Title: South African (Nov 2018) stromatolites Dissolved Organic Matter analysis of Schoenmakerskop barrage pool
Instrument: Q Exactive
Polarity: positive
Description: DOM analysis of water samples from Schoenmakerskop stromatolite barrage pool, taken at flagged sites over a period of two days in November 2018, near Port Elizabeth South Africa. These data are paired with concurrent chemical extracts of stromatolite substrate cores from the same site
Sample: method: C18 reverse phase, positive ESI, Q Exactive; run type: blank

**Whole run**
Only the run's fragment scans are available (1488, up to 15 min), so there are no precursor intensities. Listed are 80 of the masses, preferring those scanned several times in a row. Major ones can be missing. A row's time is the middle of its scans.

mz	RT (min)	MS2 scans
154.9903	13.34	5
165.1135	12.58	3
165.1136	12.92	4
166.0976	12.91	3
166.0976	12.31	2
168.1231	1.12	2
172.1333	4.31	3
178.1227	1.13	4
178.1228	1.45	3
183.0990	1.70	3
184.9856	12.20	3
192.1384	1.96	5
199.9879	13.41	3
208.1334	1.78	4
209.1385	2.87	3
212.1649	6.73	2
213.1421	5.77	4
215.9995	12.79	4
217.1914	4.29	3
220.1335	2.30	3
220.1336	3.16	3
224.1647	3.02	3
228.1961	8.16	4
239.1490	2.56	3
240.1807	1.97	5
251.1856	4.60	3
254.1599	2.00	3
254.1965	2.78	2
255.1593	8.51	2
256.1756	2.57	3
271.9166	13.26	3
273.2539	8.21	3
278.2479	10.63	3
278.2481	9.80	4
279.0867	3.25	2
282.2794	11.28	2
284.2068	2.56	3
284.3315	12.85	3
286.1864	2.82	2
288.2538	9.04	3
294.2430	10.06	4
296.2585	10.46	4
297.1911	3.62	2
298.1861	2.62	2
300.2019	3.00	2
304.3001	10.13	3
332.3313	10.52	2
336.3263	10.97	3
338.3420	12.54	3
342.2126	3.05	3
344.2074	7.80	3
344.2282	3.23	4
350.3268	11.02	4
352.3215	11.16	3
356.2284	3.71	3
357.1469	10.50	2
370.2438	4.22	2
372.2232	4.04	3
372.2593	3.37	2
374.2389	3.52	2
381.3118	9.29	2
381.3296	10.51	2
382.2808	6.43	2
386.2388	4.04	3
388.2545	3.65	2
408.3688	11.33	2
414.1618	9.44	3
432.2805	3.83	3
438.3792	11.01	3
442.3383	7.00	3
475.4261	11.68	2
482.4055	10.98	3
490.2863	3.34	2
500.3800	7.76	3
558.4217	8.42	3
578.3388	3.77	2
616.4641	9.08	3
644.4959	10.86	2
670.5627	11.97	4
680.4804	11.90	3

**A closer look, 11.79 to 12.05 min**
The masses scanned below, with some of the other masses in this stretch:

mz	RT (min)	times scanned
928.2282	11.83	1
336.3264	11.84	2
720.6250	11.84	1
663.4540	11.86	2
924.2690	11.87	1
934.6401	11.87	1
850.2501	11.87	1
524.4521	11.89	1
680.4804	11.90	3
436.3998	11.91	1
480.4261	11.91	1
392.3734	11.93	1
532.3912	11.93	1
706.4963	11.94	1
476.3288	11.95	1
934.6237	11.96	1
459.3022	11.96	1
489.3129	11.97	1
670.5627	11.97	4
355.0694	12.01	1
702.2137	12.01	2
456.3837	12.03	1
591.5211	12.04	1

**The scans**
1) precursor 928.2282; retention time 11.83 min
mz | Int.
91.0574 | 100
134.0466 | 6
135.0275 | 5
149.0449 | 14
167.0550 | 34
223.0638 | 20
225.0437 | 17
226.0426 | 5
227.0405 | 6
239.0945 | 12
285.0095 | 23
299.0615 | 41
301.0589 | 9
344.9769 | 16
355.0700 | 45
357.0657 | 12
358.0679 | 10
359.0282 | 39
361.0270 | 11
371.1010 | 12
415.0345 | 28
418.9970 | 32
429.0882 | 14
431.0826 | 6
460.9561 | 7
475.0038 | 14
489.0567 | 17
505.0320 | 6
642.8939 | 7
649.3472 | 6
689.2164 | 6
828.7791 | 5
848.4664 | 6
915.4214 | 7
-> Likely siloxane background ion.

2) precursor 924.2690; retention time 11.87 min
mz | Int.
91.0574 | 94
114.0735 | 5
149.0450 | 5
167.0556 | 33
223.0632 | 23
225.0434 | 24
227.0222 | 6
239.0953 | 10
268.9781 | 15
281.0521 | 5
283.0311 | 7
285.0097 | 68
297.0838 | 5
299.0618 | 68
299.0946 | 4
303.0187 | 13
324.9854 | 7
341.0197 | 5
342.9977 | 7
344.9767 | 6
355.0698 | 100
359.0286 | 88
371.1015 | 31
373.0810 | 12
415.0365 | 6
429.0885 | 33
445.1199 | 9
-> Likely siloxane background ion.

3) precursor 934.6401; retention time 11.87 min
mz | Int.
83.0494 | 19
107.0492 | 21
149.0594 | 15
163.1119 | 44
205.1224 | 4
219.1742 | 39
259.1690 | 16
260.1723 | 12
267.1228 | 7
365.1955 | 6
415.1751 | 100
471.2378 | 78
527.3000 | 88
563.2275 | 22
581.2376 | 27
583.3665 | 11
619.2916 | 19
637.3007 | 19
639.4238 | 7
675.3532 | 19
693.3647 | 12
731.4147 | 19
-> [M+NH4]+ of C56H84O10, probably CC(C)(C)c1cc(CCC(=O)OCC(CO)(COC(=O)CCc2cc(C(C)(C)C)c(O)c(C(C)(C)C)c2)COC(=O)CCc2cc(C(C)(C)C)c(O)c(C(C)(C)C)c2)cc(C(C)(C)C)c1O.
Chance of each structure for C56H84O10 [M+NH4]+:
  CC(C)(C)c1cc(CCC(=O)OCC(CO)(COC(=O)CCc2cc(C(C)(C)C)c(O)c(C(C)(C)C)c2)COC(=O)CCc2cc(C(C)(C)C)c(O)c(C(C)(C)C)c2)cc(C(C)(C)C)c1O, p=74%
  none of these, p=26%
Fragment ions:
  83.0494 C5H7O+
  107.0492 C7H7O+ hydroxybenzyl
  149.0594 C9H9O2+
  163.1119 C11H15O+
  205.1224 C13H17O2+
  219.1742 C15H23O+ from *Cc1cc(C(C)(C)C)c(O)c(C(C)(C)C)c1
  259.1690 C17H23O2+
  267.1228 C14H19O5+
  365.1955 C20H29O6+
  415.1751 C23H27O7+
  471.2378 C27H35O7+
  527.3000 C31H43O7+
  581.2376 C32H37O10+
  583.3665 C38H49NO4+•
  637.3007 C36H45O10+
  639.4238 C39H59O7+
  693.3647 C40H53O10+

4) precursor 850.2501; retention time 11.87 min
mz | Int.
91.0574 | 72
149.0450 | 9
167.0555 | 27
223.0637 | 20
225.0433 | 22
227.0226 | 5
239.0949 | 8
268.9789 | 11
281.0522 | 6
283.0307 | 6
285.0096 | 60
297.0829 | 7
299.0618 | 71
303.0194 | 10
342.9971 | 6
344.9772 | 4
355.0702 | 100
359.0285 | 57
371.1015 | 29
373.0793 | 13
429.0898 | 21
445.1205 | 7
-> Likely siloxane background ion.

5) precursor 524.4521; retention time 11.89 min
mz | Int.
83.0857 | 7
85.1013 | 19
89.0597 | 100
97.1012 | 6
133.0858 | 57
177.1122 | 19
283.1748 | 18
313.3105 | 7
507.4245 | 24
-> Tentatively CCCCCCCCCCCCCCCCOCCOCCOCCOCCOCCOCCO or a related isomer (C28H58O7, [M+NH4]+). Class: Organooxygen compounds.
Fragment ions:
  83.0857 C6H11+
  85.1013 C6H13+
  97.1012 C7H13+
  283.1748 C12H27O7+
  507.4245 C28H59O7+ (loss of NH3)

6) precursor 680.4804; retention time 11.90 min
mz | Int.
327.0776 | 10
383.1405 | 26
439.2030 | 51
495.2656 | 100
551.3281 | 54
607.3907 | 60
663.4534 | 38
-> [M+NH4]+ of C42H63O4P, probably Tris(2,4-di-tert-butylphenyl)phosphate, CC(C)(C)c1ccc(OP(=O)(Oc2ccc(C(C)(C)C)cc2C(C)(C)C)Oc2ccc(C(C)(C)C)cc2C(C)(C)C)c(C(C)(C)C)c1. Class: Organic phosphoric acids and derivatives.
Chance of each structure for C42H63O4P [M+NH4]+:
  Tris(2,4-di-tert-butylphenyl)phosphate, CC(C)(C)c1ccc(OP(=O)(Oc2ccc(C(C)(C)C)cc2C(C)(C)C)Oc2ccc(C(C)(C)C)cc2C(C)(C)C)c(C(C)(C)C)c1, p=84%
  none of these, p=16%
Fragment ions:
  327.0776 C18H16O4P+
  383.1405 C22H24O4P+
  439.2030 C26H32O4P+
  495.2656 C30H40O4P+
  551.3281 C34H48O4P+
  607.3907 C38H56O4P+ (loss of C4H11N)
  663.4534 C42H64O4P+ (loss of NH3)

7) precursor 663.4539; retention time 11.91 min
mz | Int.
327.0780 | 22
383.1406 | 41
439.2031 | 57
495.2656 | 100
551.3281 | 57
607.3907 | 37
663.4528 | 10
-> Appears at about the same time as scan 6, and together they fit one molecule, C42H63O4P, as [M+NH4]+ there and [M+H]+ here. [M+H]+, C42H63O4P, CC(C)(C)c1ccc(OP(=O)(Oc2ccc(C(C)(C)C)cc2C(C)(C)C)Oc2ccc(C(C)(C)C)cc2C(C)(C)C)c(C(C)(C)C)c1, Tris(2,4-di-tert-butylphenyl)phosphate [level 2]. Compound class: Organic acids and derivatives / Organic phosphoric acids and derivatives.
Fragment ions:
  383.1406 C22H24O4P+
  439.2031 C26H32O4P+
  495.2656 C30H40O4P+
  551.3281 C34H48O4P+
  607.3907 C38H56O4P+ (loss of C4H8)
  663.4528 precursor

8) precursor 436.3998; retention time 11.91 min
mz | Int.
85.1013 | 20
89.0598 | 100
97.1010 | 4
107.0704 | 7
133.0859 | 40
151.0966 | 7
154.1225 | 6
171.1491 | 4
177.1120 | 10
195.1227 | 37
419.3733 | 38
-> Likely 2-[2-[2-(2-hexadecoxyethoxy)ethoxy]ethoxy]ethanol, CCCCCCCCCCCCCCCCOCCOCCOCCOCCO or a close isomer (C24H50O5, [M+NH4]+). Class: Organooxygen compounds.
Fragment ions:
  85.1013 C6H13+
  97.1010 C7H13+
  107.0704 C4H11O3+
  151.0966 C6H15O4+
  154.1225 C9H16NO+
  195.1227 C8H19O5+
  419.3733 C24H51O5+ (loss of NH3)

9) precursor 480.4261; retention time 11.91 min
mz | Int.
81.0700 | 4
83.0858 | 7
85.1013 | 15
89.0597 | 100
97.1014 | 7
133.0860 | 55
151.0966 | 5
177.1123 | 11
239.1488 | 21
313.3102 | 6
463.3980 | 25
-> Tentatively 2-[2-[2-[2-(2-hexadecoxyethoxy)ethoxy]ethoxy]ethoxy]ethanol, CCCCCCCCCCCCCCCCOCCOCCOCCOCCOCCO or a related isomer (C26H54O6, [M+NH4]+). Class: Organooxygen compounds.
Fragment ions:
  81.0700 C6H9+
  83.0858 C6H11+
  85.1013 C6H13+
  97.1014 C7H13+
  151.0966 C6H15O4+
  239.1488 C10H23O6+
  463.3980 C26H55O6+ (loss of NH3)

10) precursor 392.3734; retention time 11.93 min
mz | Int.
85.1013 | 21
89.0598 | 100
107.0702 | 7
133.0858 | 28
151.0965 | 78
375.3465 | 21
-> Likely 2-[2-(2-hexadecoxyethoxy)ethoxy]ethanol, CCCCCCCCCCCCCCCCOCCOCCOCCO or a close isomer (C22H46O4, [M+NH4]+). Class: Organooxygen compounds.
Fragment ions:
  85.1013 C6H13+
  107.0702 C4H11O3+
  151.0965 C6H15O4+
  375.3465 C22H47O4+ (loss of NH3)

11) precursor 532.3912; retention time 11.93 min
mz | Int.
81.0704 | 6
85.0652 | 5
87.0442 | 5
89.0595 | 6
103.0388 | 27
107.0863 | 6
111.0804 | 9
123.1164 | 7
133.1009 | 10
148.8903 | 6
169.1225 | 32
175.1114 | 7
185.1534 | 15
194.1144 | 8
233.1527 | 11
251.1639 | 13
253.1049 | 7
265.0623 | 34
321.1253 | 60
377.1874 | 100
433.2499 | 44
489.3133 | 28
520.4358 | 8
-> Low-mass fragments fit 169.1225 C10H17O2+, 133.1009 C10H13+, 123.1164 C9H15+, 111.0804 C7H11O+, 103.0388 C4H7O3+, 89.0595 C4H9O2+, 87.0442 C4H7O2+, 85.0652 C5H9O+, 81.0704 C6H9+.

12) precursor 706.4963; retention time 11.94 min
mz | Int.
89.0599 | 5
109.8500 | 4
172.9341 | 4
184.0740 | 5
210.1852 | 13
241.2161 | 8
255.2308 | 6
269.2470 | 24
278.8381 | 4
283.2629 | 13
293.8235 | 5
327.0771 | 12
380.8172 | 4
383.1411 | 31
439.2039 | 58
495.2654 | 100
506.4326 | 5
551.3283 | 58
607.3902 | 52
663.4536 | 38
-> Low-mass fragments fit 89.0599 C4H9O2+. Ranked ion formulas (unconfirmed): C44H69NO4P+, score 0.10.

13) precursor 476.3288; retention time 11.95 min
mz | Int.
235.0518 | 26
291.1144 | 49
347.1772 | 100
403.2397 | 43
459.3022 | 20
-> [M+NH4]+ of C28H43O3P; best candidate, uncertain: bis(2,4-ditert-butylphenyl) hydrogen phosphite, CC(C)(C)c1ccc(OP(O)Oc2ccc(C(C)(C)C)cc2C(C)(C)C)c(C(C)(C)C)c1. Class: Benzene and substituted derivatives.
Chance of each structure for C28H43O3P [M+NH4]+:
  bis(2,4-ditert-butylphenyl) hydrogen phosphite, CC(C)(C)c1ccc(OP(O)Oc2ccc(C(C)(C)C)cc2C(C)(C)C)c(C(C)(C)C)c1, p=57%
  none of these, p=43%
Fragment ions:
  235.0518 C12H12O3P+
  291.1144 C16H20O3P+
  347.1772 C20H28O3P+
  403.2397 C24H36O3P+ (loss of C4H11N)
  459.3022 C28H44O3P+ (loss of NH3)

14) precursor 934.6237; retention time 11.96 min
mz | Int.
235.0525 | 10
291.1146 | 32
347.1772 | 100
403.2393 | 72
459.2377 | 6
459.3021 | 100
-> Elutes with scan 13, and together they fit one molecule, C28H43O3P, as [M+NH4]+ there and [2M+NH4]+ here. [2M+NH4]+ of C28H43O3P; best candidate, uncertain: bis(2,4-ditert-butylphenyl) hydrogen phosphite, CC(C)(C)c1ccc(OP(O)Oc2ccc(C(C)(C)C)cc2C(C)(C)C)c(C(C)(C)C)c1. Class: Benzene and substituted derivatives. Another ion of the same compound would help confirm this.
Fragment ions:
  235.0525 C12H12O3P+
  291.1146 C16H20O3P+
  347.1772 C20H28O3P+
  403.2393 C24H36O3P+
  459.3021 C28H44O3P+

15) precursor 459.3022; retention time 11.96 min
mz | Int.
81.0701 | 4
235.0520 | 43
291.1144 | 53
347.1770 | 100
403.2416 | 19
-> Elutes with scan 13, and together they fit one molecule, C28H43O3P, as [M+NH4]+ there and [M+H]+ here. So this ion is probably C28H44O3P+.
Chance of each structure for C28H43O3P [M+H]+:
  bis(2,4-ditert-butylphenyl) hydrogen phosphite, CC(C)(C)c1ccc(OP(O)Oc2ccc(C(C)(C)C)cc2C(C)(C)C)c(C(C)(C)C)c1, p=45%
  none of these, p=55%
Fragment ions:
  81.0701 C6H9+
  235.0520 C12H12O3P+
  291.1144 C16H20O3P+
  347.1770 C20H28O3P+

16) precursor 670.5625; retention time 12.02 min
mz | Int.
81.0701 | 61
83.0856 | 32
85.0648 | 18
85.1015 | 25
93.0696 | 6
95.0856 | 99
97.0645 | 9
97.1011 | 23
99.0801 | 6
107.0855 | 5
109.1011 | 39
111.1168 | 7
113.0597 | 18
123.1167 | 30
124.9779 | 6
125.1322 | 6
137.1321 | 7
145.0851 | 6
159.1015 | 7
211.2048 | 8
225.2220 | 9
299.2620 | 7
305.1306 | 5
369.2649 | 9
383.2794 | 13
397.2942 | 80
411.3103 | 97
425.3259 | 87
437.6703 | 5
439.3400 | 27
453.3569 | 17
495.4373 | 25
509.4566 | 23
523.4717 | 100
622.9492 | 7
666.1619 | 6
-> Best ion formula, uncertain: C39H76NO7+.
Fragment ions:
  81.0701 C6H9+
  83.0856 C6H11+
  85.0648 C5H9O+
  85.1015 C6H13+
  93.0696 C7H9+
  95.0856 C7H11+
  97.0645 C6H9O+
  97.1011 C7H13+
  99.0801 C6H11O+
  107.0855 C8H11+
  109.1011 C8H13+
  111.1168 C8H15+
  113.0597 C6H9O2+
  123.1167 C9H15+
  125.1322 C9H17+
  137.1321 C10H17+
  145.0851 C7H13O3+
  159.1015 C8H15O3+
  211.2048 C14H27O+
  225.2220 C15H29O+
  383.2794 C22H39O5+
  397.2942 C23H41O5+
  411.3103 C24H43O5+
  425.3259 C25H45O5+
  453.3569 C27H49O5+
  509.4566 C32H61O4+
  523.4717 C33H63O4+

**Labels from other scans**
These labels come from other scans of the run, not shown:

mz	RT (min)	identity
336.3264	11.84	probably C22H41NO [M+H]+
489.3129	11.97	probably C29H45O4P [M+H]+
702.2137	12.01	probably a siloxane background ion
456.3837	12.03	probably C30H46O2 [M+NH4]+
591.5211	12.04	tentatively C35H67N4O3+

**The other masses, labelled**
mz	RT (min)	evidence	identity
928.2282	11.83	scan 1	probably a siloxane background ion
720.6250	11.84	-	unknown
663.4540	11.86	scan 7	putatively Tris(2,4-di-tert-butylphenyl)phosphate, C42H63O4P [M+H]+, usually a lab contaminant
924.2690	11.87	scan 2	probably a siloxane background ion
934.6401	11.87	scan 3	likely CC(C)(C)c1cc(CCC(=O)OCC(CO)(COC(=O)CCc2cc(C(C)(C)C)c(O)c(C(C)(C)C)c2)COC(=O)CCc2cc(C(C)(C)C)c(O)c(C(C)(C)C)c2)cc(C(C)(C)C)c1O, C56H84O10 [M+NH4]+, usually a lab contaminant
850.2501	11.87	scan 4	probably a siloxane background ion
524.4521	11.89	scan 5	tentatively CCCCCCCCCCCCCCCCOCCOCCOCCOCCOCCOCCO or an isomer, C28H58O7 [M+NH4]+, usually a lab contaminant
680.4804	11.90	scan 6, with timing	probably [M+NH4]+ of the molecule that gives 663.4540 (putatively Tris(2,4-di-tert-butylphenyl)phosphate), usually a lab contaminant
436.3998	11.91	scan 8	likely 2-[2-[2-(2-hexadecoxyethoxy)ethoxy]ethoxy]ethanol or an isomer, C24H50O5 [M+NH4]+, usually a lab contaminant
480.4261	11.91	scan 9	tentatively 2-[2-[2-[2-(2-hexadecoxyethoxy)ethoxy]ethoxy]ethoxy]ethanol or an isomer, C26H54O6 [M+NH4]+, usually a lab contaminant
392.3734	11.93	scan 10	likely 2-[2-(2-hexadecoxyethoxy)ethoxy]ethanol or an isomer, C22H46O4 [M+NH4]+, usually a lab contaminant
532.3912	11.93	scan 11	unknown
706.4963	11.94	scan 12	unknown
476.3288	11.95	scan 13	tentatively bis(2,4-ditert-butylphenyl) hydrogen phosphite, C28H43O3P [M+NH4]+, usually a lab contaminant
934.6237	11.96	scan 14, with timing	probably [2M+NH4]+ of the molecule that gives 476.3288 (C28H43O3P), usually a lab contaminant
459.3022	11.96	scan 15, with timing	probably [M+H]+ of the molecule that gives 476.3288 (C28H43O3P), usually a lab contaminant
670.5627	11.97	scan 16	tentatively C39H76NO7+
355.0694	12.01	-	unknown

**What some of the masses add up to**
- At 11.86 min, 2 masses probably come from one molecule, putatively Tris(2,4-di-tert-butylphenyl)phosphate (C42H63O4P), usually a lab contaminant: 663.4540 [M+H]+ and 680.4804 [M+NH4]+.
- At 11.95 min, 3 masses probably come from one molecule, tentatively bis(2,4-ditert-butylphenyl) hydrogen phosphite (C28H43O3P), usually a lab contaminant: 476.3288 [M+NH4]+, 459.3022 [M+H]+ and 934.6237 [2M+NH4]+.